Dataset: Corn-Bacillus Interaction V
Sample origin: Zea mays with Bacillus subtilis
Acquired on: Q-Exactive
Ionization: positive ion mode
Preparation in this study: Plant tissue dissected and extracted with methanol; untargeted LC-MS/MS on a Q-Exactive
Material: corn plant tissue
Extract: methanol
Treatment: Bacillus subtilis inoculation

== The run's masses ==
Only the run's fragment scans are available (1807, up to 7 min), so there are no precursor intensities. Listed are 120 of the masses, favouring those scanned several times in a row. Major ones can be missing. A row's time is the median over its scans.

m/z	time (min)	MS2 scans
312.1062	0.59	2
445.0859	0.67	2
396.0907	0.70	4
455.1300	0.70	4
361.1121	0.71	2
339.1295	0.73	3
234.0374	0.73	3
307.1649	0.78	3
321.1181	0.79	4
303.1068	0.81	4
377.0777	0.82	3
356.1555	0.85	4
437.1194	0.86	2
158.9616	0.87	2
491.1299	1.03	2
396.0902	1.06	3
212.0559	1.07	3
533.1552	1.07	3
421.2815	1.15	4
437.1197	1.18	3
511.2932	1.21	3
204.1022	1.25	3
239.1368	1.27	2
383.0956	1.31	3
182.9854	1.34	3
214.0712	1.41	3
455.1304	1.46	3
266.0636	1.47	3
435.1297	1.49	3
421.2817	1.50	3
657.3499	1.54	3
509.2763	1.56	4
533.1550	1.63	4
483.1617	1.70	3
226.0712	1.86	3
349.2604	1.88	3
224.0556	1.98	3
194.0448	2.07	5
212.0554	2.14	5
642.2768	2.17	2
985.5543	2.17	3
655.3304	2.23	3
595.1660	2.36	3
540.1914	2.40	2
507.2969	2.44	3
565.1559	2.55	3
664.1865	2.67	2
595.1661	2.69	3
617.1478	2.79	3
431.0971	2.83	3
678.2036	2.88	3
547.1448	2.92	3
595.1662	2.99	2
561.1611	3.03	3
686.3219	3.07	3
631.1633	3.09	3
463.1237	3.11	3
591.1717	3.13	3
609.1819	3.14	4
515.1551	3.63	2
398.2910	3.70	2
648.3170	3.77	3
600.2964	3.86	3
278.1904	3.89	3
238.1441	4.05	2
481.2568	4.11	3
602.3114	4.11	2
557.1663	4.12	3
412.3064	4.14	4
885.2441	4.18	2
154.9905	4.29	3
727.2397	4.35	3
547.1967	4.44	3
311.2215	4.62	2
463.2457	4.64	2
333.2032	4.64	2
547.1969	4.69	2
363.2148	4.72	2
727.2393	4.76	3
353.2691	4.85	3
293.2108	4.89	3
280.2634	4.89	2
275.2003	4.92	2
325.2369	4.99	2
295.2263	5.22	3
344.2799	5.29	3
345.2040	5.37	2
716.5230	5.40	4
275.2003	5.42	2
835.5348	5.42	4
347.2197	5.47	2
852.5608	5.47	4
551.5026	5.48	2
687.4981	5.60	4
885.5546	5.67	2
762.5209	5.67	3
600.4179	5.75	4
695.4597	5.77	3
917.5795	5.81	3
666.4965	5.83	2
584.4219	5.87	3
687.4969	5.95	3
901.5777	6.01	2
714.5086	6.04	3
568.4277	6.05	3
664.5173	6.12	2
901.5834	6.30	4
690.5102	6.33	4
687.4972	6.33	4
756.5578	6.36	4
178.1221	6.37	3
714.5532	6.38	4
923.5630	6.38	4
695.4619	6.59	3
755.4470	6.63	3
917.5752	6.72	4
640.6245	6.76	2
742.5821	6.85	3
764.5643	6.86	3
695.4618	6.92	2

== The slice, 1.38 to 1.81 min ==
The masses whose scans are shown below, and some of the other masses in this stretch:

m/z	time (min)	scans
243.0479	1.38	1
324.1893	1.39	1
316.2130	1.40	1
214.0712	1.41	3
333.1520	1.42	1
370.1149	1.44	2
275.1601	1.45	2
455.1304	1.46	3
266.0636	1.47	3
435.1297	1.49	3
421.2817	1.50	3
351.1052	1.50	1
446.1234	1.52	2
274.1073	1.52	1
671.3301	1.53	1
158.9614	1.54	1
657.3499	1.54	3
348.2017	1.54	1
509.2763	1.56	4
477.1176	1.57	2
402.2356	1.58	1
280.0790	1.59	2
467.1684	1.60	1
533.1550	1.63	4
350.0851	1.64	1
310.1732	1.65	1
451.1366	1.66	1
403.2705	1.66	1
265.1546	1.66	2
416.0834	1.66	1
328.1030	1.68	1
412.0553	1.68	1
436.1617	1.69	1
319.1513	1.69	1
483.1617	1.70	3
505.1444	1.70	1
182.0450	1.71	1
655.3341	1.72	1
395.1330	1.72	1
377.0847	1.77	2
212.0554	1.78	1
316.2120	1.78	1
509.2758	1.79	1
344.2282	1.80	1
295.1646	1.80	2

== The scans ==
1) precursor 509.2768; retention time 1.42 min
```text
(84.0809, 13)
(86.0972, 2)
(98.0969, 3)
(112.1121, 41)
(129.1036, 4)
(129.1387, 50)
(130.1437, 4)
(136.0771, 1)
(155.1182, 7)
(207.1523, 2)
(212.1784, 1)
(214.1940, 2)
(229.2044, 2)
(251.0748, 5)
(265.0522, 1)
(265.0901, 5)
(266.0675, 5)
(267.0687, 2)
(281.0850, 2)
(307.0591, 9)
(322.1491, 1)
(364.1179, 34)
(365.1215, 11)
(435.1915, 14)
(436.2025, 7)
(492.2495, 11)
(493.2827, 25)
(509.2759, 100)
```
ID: Likely formula C28H36N4O5 ([M+H]+, ion C28H37N4O5+).
Peak assignments:
  m/z 84.0809 C5H10N+
  m/z 98.0969 C6H12N+
  m/z 112.1121 C7H14N+
  m/z 129.1387 C7H17N2+
  m/z 155.1182 C8H15N2O+
  m/z 265.0901 C20H11N+•
  m/z 364.1179 C21H18NO5+
  m/z 435.1915 C25H27N2O5+ (C3H10N2 lost)
  m/z 492.2495 C28H34N3O5+ (NH3 lost)
  m/z 509.2759 C28H37N4O5+ precursor

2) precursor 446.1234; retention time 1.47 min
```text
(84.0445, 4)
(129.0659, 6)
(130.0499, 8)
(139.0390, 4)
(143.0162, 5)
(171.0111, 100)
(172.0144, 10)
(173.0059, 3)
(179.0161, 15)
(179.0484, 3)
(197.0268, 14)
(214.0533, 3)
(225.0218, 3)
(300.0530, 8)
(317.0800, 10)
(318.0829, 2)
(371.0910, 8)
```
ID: Likely formula C17H23N3O9S ([M+H]+, ion C17H24N3O9S+).
Peak assignments:
  m/z 84.0445 C4H6NO+
  m/z 129.0659 C5H9N2O2+
  m/z 130.0499 C5H8NO3+
  m/z 143.0162 C6H7O2S+
  m/z 171.0111 C7H7O3S+
  m/z 179.0161 C9H7O2S+
  m/z 197.0268 C9H9O3S+
  m/z 300.0530 C12H14NO6S+
  m/z 317.0800 C12H17N2O6S+
  m/z 371.0910 C15H19N2O7S+ (C2H5NO2 lost)
Candidates for C17H23N3O9S [M+H]+, with the chance of each:
  COc1cc(O)cc(SCC(NC(=O)CCC(N)C(=O)O)C(=O)NCC(=O)O)c1O: 7%
  Cc1c(O)cc(O)c(O)c1SCC(NC(=O)CCC(N)C(=O)O)C(=O)NCC(=O)O (in silico): 4%
  Cc1cc(O)c(O)c(O)c1SCC(NC(=O)CCC(N)C(=O)O)C(=O)NCC(=O)O (in silico): 4%
  Cc1c(SCC(NC(=O)CCC(N)C(=O)O)C(=O)NCC(=O)O)cc(O)c(O)c1O (in silico): 3%
  none of these: 82%

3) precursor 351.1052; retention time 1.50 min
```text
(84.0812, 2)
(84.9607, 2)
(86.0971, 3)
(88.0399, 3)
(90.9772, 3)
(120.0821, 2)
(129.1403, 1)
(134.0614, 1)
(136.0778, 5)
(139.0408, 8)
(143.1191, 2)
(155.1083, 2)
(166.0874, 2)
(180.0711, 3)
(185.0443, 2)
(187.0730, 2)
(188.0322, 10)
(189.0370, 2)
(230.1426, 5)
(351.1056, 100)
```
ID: Small ions: 88.0399 C3H6NO2+, 86.0971 C5H12N+, 84.0812 C5H10N+.

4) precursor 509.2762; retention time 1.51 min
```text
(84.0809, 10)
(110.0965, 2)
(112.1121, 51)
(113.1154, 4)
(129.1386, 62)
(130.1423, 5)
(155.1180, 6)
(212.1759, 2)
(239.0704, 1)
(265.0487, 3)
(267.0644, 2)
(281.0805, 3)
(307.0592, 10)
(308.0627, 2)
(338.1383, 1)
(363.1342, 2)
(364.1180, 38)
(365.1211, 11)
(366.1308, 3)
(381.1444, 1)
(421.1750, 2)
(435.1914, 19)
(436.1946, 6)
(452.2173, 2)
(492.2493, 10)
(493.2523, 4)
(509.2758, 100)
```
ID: Likely formula C28H36N4O5 ([M+H]+, ion C28H37N4O5+).
Peak assignments:
  m/z 84.0809 C5H10N+
  m/z 112.1121 C7H14N+
  m/z 129.1386 C7H17N2+
  m/z 155.1180 C8H15N2O+
  m/z 265.0487 C16H9O4+
  m/z 281.0805 C17H13O4+
  m/z 364.1180 C21H18NO5+
  m/z 435.1914 C25H27N2O5+ (C3H10N2 lost)
  m/z 492.2493 C28H34N3O5+ (NH3 lost)
  m/z 509.2758 C28H37N4O5+ precursor

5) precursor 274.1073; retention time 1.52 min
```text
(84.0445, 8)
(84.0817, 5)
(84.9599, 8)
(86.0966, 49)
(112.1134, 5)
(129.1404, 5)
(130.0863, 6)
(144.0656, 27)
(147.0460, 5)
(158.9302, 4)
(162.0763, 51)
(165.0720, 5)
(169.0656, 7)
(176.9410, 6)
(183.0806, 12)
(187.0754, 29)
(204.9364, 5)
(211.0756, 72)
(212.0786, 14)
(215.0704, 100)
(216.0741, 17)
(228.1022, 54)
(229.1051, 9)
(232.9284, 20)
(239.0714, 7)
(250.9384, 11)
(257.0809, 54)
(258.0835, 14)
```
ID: Composition C15H16NO4+; not identified further. Class: Carboxylic acids and derivatives.
Peak assignments:
  m/z 84.0445 C4H6NO+
  m/z 84.0817 C5H10N+
  m/z 144.0656 C6H10NO3+
  m/z 169.0656 C12H9O+
  m/z 183.0806 C13H11O+ (C2H5NO3 lost)
  m/z 187.0754 C12H11O2+ (C3H5NO2 lost)
  m/z 211.0756 C14H11O2+ (CH5NO2 lost)
  m/z 215.0704 C13H11O3+ (C2H5NO lost)
  m/z 228.1022 C14H14NO2+ (CH2O2 lost)
  m/z 239.0714 C15H11O3+ (H2O + NH3 lost)
  m/z 257.0809 C15H13O4+ (NH3 lost)

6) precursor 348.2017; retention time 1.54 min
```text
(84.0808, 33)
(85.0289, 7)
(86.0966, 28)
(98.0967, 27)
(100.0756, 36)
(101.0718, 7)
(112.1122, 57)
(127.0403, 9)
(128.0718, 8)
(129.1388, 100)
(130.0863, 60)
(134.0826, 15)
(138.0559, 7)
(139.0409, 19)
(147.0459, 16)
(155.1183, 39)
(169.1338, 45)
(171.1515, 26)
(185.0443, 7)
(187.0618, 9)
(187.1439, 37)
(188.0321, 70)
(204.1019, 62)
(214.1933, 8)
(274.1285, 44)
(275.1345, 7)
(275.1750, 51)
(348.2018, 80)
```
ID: Small ions: 169.1338 C9H17N2O+, 155.1183 C8H15N2O+, 138.0559 C7H8NO2+, 130.0863 C6H12NO2+, 129.1388 C7H17N2+, 112.1122 C7H14N+, 101.0718 C4H9N2O+, 98.0967 C6H12N+, 86.0966 C5H12N+, 85.0289 C4H5O2+, 84.0808 C5H10N+.

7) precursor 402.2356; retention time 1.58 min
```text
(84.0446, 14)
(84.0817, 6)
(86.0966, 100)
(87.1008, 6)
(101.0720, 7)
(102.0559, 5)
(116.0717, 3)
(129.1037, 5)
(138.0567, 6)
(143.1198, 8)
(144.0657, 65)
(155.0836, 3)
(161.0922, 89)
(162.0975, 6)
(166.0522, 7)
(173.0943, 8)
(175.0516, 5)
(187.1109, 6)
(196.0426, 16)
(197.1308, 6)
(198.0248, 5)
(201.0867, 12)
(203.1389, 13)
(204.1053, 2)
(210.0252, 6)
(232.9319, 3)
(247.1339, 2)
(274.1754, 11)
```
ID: Small ions: 161.0922 C6H13N2O3+, 144.0657 C6H10NO3+, 102.0559 C4H8NO2+, 86.0966 C5H12N+, 84.0446 C4H6NO+.

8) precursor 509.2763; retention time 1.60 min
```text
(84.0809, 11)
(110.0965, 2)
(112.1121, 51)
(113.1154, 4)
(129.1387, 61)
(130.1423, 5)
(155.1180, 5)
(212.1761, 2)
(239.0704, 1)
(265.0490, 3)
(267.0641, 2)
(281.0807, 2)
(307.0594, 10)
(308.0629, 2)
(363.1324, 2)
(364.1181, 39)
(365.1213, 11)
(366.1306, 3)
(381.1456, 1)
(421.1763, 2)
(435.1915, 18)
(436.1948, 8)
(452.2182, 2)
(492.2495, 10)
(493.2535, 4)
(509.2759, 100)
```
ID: Likely formula C28H36N4O5 ([M+H]+, ion C28H37N4O5+).
Peak assignments:
  m/z 84.0809 C5H10N+
  m/z 112.1121 C7H14N+
  m/z 129.1387 C7H17N2+
  m/z 155.1180 C8H15N2O+
  m/z 265.0490 C16H9O4+
  m/z 281.0807 C17H13O4+
  m/z 307.0594 C18H11O5+
  m/z 364.1181 C21H18NO5+
  m/z 435.1915 C25H27N2O5+ (C3H10N2 lost)
  m/z 492.2495 C28H34N3O5+ (NH3 lost)
  m/z 509.2759 C28H37N4O5+ precursor

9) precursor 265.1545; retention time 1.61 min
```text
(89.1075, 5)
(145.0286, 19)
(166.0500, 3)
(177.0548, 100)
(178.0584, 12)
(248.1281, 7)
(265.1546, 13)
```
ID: Feruloylputrescine, C14H20N2O3, [M+H]+, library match (level 2). SMILES c1cc(O)c(OC)cc1C=CC(=O)NCCCCN.
Peak assignments:
  m/z 89.1075 C4H13N2+ (*NCCCCN)
  m/z 145.0286 C9H5O2+
  m/z 177.0548 C10H9O3+ feruloyl acylium
  m/z 248.1281 C14H18NO3+ (NH3 lost)
  m/z 265.1546 C14H21N2O3+ precursor

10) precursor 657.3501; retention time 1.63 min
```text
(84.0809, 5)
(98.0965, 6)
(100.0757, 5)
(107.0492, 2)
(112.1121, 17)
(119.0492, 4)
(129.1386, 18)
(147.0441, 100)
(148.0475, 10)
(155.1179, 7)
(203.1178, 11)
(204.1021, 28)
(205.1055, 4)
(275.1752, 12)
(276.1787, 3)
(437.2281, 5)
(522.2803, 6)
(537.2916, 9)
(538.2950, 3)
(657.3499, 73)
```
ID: Ion formula probably C34H49N4O9+.
Peak assignments:
  m/z 84.0809 C5H10N+
  m/z 98.0965 C6H12N+
  m/z 100.0757 C5H10NO+
  m/z 112.1121 C7H14N+
  m/z 119.0492 C8H7O+
  m/z 129.1386 C7H17N2+
  m/z 147.0441 C9H7O2+
  m/z 155.1179 C8H15N2O+
  m/z 203.1178 C12H15N2O+
  m/z 204.1021 C12H14NO2+
  m/z 275.1752 C16H23N2O2+
  m/z 437.2281 C22H33N2O7+
  m/z 522.2803 C26H40N3O8+
  m/z 537.2916 C26H41N4O8+
  m/z 657.3499 C34H49N4O9+ precursor
Candidates for C34H48N4O9 [M+H]+, with the chance of each:
  O=C1CC(c2ccc(O)cc2)NCCCNCCCCN(C(=O)C=Cc2ccc(OC3OC(CO)C(O)C(O)C3O)cc2)CCCN1 (in silico): 11%
  O=C1CC(c2ccc(OC3OC(CO)C(O)C(O)C3O)cc2)NCCCNCCCCN(C(=O)C=Cc2ccc(O)cc2)CCCN1 (in silico): 3%
  none of these: 86%

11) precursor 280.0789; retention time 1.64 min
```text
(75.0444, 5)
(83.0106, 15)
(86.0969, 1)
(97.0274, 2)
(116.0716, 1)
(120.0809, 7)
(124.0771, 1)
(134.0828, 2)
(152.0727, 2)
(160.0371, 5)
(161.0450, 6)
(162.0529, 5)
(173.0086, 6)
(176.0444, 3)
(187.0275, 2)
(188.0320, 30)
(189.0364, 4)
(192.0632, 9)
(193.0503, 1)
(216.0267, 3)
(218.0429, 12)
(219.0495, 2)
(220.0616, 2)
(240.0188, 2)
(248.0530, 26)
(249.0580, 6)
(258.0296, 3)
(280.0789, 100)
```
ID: Ion formula probably C11H15NNaO6+. A better scan would help confirm this.
Peak assignments:
  m/z 75.0444 C3H7O2+
  m/z 83.0106 C2H4NaO2+
  m/z 120.0809 C8H10N+
  m/z 160.0371 C7H7NNaO2+
  m/z 161.0450 C6H9O5+
  m/z 162.0529 C7H9NNaO2+
  m/z 173.0086 C6H5O6+
  m/z 188.0320 C8H7NNaO3+ (C3H8O3 lost)
  m/z 192.0632 C8H11NNaO3+ (C3H4O3 lost)
  m/z 193.0503 C10H9O4+
  m/z 218.0429 C9H9NNaO4+ (C2H6O2 lost)
  m/z 220.0616 C11H10NO4+
  m/z 248.0530 C10H11NNaO5+ (CH4O lost)
  m/z 280.0789 C11H15NNaO6+ precursor

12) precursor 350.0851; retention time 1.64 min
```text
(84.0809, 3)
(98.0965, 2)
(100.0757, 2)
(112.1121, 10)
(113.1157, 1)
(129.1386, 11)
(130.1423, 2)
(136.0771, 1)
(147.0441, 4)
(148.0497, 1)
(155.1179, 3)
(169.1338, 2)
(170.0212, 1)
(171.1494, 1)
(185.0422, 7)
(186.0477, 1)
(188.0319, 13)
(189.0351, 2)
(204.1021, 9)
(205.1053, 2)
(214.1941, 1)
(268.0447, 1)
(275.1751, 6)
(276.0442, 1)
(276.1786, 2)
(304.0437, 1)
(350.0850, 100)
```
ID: Ion formula probably C14H17NNaO8+.
Peak assignments:
  m/z 84.0809 C5H10N+
  m/z 98.0965 C6H12N+
  m/z 100.0757 C5H10NO+
  m/z 112.1121 C7H14N+
  m/z 147.0441 C9H7O2+
  m/z 170.0212 C8H5NNaO2+
  m/z 185.0422 C6H10NaO5+
  m/z 188.0319 C8H7NNaO3+
  m/z 204.1021 C12H14NO2+
  m/z 268.0447 C11H10NO7+ (C3H7NaO lost)
  m/z 304.0437 C12H11NNaO7+ (C2H6O lost)
  m/z 350.0850 C14H17NNaO8+ precursor
Candidates for C14H17NO8 [M+Na]+, with the chance of each:
  HBOA + O-Hex, O=C1Nc2ccccc2OC1OC1OC(CO)C(O)C(O)C1O: 19%
  O=C1Oc2ccccc2NC1OC1OC(CO)C(O)C(O)C1O: 6%
  none of these: 75%

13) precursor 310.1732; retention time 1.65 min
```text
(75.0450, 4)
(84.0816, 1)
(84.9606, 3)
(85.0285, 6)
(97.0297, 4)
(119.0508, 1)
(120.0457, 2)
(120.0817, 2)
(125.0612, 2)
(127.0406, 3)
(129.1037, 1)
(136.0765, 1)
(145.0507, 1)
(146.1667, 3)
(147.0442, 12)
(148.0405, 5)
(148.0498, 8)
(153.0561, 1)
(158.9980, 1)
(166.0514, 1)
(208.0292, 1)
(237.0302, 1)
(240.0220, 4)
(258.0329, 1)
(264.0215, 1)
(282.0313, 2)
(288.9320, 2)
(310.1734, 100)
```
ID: Ion formula probably C13H25N3NaO4+. This ion alone may not settle the call.

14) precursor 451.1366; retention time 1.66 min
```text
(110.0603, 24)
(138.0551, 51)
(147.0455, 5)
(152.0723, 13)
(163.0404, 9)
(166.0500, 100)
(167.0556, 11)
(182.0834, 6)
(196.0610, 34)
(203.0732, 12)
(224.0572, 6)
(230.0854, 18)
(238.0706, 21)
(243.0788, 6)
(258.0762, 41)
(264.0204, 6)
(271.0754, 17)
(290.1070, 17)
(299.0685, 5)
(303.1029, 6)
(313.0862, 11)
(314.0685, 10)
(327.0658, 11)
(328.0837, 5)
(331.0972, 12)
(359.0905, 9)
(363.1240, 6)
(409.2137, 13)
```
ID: Ion formula probably C20H23N2O10+.
Peak assignments:
  m/z 110.0603 C6H8NO+
  m/z 138.0551 C7H8NO2+
  m/z 166.0500 C8H8NO3+
  m/z 196.0610 C9H10NO4+
  m/z 203.0732 C15H9N+•
  m/z 238.0706 C11H12NO5+
  m/z 258.0762 C14H12NO4+
  m/z 271.0754 C19H11O2+

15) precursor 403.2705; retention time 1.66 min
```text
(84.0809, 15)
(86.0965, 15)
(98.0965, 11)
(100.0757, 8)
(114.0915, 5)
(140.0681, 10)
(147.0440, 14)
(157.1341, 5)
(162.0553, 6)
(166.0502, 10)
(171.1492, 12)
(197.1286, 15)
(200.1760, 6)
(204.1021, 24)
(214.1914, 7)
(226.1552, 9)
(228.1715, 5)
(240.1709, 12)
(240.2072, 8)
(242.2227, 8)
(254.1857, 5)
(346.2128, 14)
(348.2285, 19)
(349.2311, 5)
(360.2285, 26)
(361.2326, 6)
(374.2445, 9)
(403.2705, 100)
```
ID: Composition C22H35N4O3+; not identified further. This ion alone may not settle the call.
Peak assignments:
  m/z 84.0809 C5H10N+
  m/z 86.0965 C5H12N+
  m/z 98.0965 C6H12N+
  m/z 100.0757 C5H10NO+
  m/z 114.0915 C6H12NO+
  m/z 147.0440 C9H7O2+
  m/z 157.1341 C8H17N2O+
  m/z 162.0553 C9H8NO2+
  m/z 166.0502 C8H8NO3+
  m/z 171.1492 C9H19N2O+
  m/z 197.1286 C10H17N2O2+
  m/z 200.1760 C10H22N3O+
  m/z 204.1021 C12H14NO2+
  m/z 214.1914 C11H24N3O+
  m/z 226.1552 C11H20N3O2+
  m/z 228.1715 C11H22N3O2+
  m/z 240.1709 C12H22N3O2+
  m/z 240.2072 C13H26N3O+
  m/z 242.2227 C13H28N3O+
  m/z 254.1857 C13H24N3O2+
  m/z 346.2128 C19H28N3O3+ (C3H7N lost)
  m/z 348.2285 C19H30N3O3+ (C3H5N lost)
  m/z 360.2285 C20H30N3O3+ (C2H5N lost)
  m/z 374.2445 C21H32N3O3+ (CH3N lost)
  m/z 403.2705 C22H35N4O3+ precursor

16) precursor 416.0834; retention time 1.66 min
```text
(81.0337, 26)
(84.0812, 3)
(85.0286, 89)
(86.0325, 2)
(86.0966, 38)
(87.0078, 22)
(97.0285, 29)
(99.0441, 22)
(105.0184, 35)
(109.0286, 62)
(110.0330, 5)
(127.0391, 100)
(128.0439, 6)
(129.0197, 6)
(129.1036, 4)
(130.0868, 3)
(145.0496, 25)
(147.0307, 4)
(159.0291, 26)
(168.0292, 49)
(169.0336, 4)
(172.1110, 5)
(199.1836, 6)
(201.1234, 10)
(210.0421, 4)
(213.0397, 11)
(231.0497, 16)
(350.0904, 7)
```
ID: Likely formula C16H17NO12 ([M+H]+, ion C16H18NO12+).
Peak assignments:
  m/z 81.0337 C5H5O+
  m/z 85.0286 C4H5O2+
  m/z 86.0966 C5H12N+
  m/z 87.0078 C3H3O3+
  m/z 97.0285 C5H5O2+
  m/z 99.0441 C5H7O2+
  m/z 105.0184 C3H5O4+
  m/z 109.0286 C6H5O2+
  m/z 127.0391 C6H7O3+
  m/z 145.0496 C6H9O4+
  m/z 159.0291 C6H7O5+
  m/z 168.0292 C7H6NO4+
  m/z 213.0397 C9H9O6+
  m/z 231.0497 C9H11O7+

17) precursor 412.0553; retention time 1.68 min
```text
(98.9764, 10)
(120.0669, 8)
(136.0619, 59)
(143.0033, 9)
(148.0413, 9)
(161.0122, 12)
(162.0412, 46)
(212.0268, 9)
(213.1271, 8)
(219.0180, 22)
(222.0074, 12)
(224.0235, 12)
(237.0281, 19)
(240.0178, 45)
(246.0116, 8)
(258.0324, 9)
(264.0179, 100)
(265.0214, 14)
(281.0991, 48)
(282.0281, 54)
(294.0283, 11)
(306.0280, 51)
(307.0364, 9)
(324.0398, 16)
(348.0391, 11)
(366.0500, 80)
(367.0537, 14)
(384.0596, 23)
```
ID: Precursor loses CO to 384.0596, CH2O2 to 366.0500, CH2O2 + H2O to 348.0391. Small ions: 136.0619 C5H6N5+. Candidate ion formulas, none certain: C14H14N5O8S+ 0.43.

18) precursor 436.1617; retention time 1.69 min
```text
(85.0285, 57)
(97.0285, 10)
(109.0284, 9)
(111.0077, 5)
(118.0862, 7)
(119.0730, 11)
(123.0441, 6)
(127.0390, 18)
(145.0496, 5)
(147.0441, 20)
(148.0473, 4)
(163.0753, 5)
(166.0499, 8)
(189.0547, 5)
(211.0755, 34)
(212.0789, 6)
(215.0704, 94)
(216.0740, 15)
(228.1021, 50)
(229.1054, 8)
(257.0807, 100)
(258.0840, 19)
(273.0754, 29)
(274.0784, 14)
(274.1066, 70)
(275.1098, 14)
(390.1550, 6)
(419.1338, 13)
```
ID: Likely formula C21H25NO9 ([M+H]+, ion C21H26NO9+).
Peak assignments:
  m/z 85.0285 C4H5O2+
  m/z 97.0285 C5H5O2+
  m/z 109.0284 C6H5O2+
  m/z 111.0077 C5H3O3+
  m/z 118.0862 C5H12NO2+
  m/z 119.0730 C8H9N+•
  m/z 123.0441 C7H7O2+
  m/z 127.0390 C6H7O3+
  m/z 145.0496 C6H9O4+
  m/z 147.0441 C9H7O2+
  m/z 163.0753 C10H11O2+
  m/z 166.0499 C8H8NO3+
  m/z 189.0547 C11H9O3+
  m/z 211.0755 C14H11O2+
  m/z 215.0704 C13H11O3+
  m/z 228.1021 C14H14NO2+
  m/z 257.0807 C15H13O4+
  m/z 273.0754 C15H13O5+
  m/z 274.1066 C15H16NO4+
  m/z 390.1550 C20H24NO7+ (CH2O2 lost)
  m/z 419.1338 C21H23O9+ (NH3 lost)
Candidates for C21H25NO9 [M+H]+, with the chance of each:
  NC(Cc1ccc(Oc2ccc(OC3OC(CO)C(O)C(O)C3O)cc2)cc1)C(=O)O (in silico): 15%
  none of these: 85%

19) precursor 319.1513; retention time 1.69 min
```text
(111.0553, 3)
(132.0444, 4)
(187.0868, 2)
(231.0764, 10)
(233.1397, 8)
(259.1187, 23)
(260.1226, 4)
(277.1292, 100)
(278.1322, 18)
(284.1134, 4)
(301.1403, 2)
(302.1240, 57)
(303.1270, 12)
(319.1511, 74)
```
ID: Ion formula probably C14H19N6O3+.
Peak assignments:
  m/z 231.0764 C12H11N2O3+ (C2H8N4 lost)
  m/z 233.1397 C12H17N4O+ (C2H2N2O2 lost)
  m/z 259.1187 C13H15N4O2+ (CH4N2O lost)
  m/z 277.1292 C13H17N4O3+ (CH2N2 lost)
  m/z 284.1134 C14H14N5O2+ (H2O + NH3 lost)
  m/z 302.1240 C14H16N5O3+ (NH3 lost)
  m/z 319.1511 C14H19N6O3+ precursor

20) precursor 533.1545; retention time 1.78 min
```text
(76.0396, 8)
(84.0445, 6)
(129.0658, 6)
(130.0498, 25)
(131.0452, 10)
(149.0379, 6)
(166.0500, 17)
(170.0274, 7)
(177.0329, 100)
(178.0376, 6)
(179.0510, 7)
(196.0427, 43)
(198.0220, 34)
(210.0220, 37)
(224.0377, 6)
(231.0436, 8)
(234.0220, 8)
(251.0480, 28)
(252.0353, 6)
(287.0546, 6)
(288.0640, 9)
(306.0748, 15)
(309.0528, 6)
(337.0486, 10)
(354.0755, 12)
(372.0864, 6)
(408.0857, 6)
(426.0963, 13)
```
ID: Likely formula C20H28N4O11S ([M+H]+, ion C20H29N4O11S+). Class: Carboxylic acids and derivatives.
Peak assignments:
  m/z 76.0396 C2H6NO2+
  m/z 84.0445 C4H6NO+
  m/z 129.0658 C5H9N2O2+
  m/z 130.0498 C5H8NO3+
  m/z 131.0452 C4H7N2O3+
  m/z 166.0500 C8H8NO3+
  m/z 170.0274 C7H8NO2S+
  m/z 196.0427 C9H10NO2S+
  m/z 198.0220 C8H8NO3S+
  m/z 210.0220 C9H8NO3S+
  m/z 224.0377 C10H10NO3S+
  m/z 234.0220 C11H8NO3S+
  m/z 252.0353 C7H10NO9+
  m/z 288.0640 C10H14N3O5S+
  m/z 309.0528 C13H13N2O5S+
  m/z 337.0486 C14H13N2O6S+
  m/z 354.0755 C14H16N3O6S+
  m/z 372.0864 C14H18N3O7S+
  m/z 408.0857 C17H18N3O7S+
  m/z 426.0963 C17H20N3O8S+

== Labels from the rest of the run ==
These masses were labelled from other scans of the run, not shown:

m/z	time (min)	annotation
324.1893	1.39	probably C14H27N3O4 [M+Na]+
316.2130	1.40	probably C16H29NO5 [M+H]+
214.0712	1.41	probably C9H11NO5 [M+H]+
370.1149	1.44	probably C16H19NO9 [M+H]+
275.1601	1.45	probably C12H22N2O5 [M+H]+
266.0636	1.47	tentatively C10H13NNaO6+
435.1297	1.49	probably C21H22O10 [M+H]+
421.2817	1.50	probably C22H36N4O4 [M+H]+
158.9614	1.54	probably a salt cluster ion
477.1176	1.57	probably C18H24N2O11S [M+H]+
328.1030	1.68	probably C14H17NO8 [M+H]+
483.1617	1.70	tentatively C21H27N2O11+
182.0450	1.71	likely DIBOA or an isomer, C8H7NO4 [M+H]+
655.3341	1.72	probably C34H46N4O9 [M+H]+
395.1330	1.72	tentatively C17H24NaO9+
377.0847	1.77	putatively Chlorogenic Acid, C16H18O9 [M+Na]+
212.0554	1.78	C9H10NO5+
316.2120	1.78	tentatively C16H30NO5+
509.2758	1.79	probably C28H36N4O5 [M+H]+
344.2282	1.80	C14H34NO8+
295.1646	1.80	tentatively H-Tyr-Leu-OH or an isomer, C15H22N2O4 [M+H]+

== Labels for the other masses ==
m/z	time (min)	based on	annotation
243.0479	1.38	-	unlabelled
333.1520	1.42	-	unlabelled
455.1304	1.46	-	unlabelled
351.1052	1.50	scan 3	unlabelled
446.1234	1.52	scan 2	probably C17H23N3O9S [M+H]+
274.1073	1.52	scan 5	C15H16NO4+
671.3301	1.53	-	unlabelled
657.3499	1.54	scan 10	tentatively C34H49N4O9+
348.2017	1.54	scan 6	unlabelled
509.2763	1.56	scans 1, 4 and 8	probably C28H36N4O5 [M+H]+
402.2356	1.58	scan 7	unlabelled
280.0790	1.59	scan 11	tentatively C11H15NNaO6+
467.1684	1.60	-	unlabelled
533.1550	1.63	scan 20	probably C20H28N4O11S [M+H]+
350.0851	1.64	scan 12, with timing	probably [M+Na]+ of the molecule that gives 328.1030 (C14H17NO8)
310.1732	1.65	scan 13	tentatively C13H25N3NaO4+
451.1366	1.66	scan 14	tentatively C20H23N2O10+
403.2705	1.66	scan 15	probably C22H35N4O3+
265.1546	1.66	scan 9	putatively Feruloylputrescine, C14H20N2O3 [M+H]+
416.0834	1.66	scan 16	probably C16H17NO12 [M+H]+
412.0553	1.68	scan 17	unlabelled
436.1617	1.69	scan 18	probably C21H25NO9 [M+H]+
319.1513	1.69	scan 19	tentatively C14H19N6O3+
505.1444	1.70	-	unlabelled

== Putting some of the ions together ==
- At 1.68 min, 2 masses probably come from one molecule, C14H17NO8: 328.1030 [M+H]+ and 350.0851 [M+Na]+.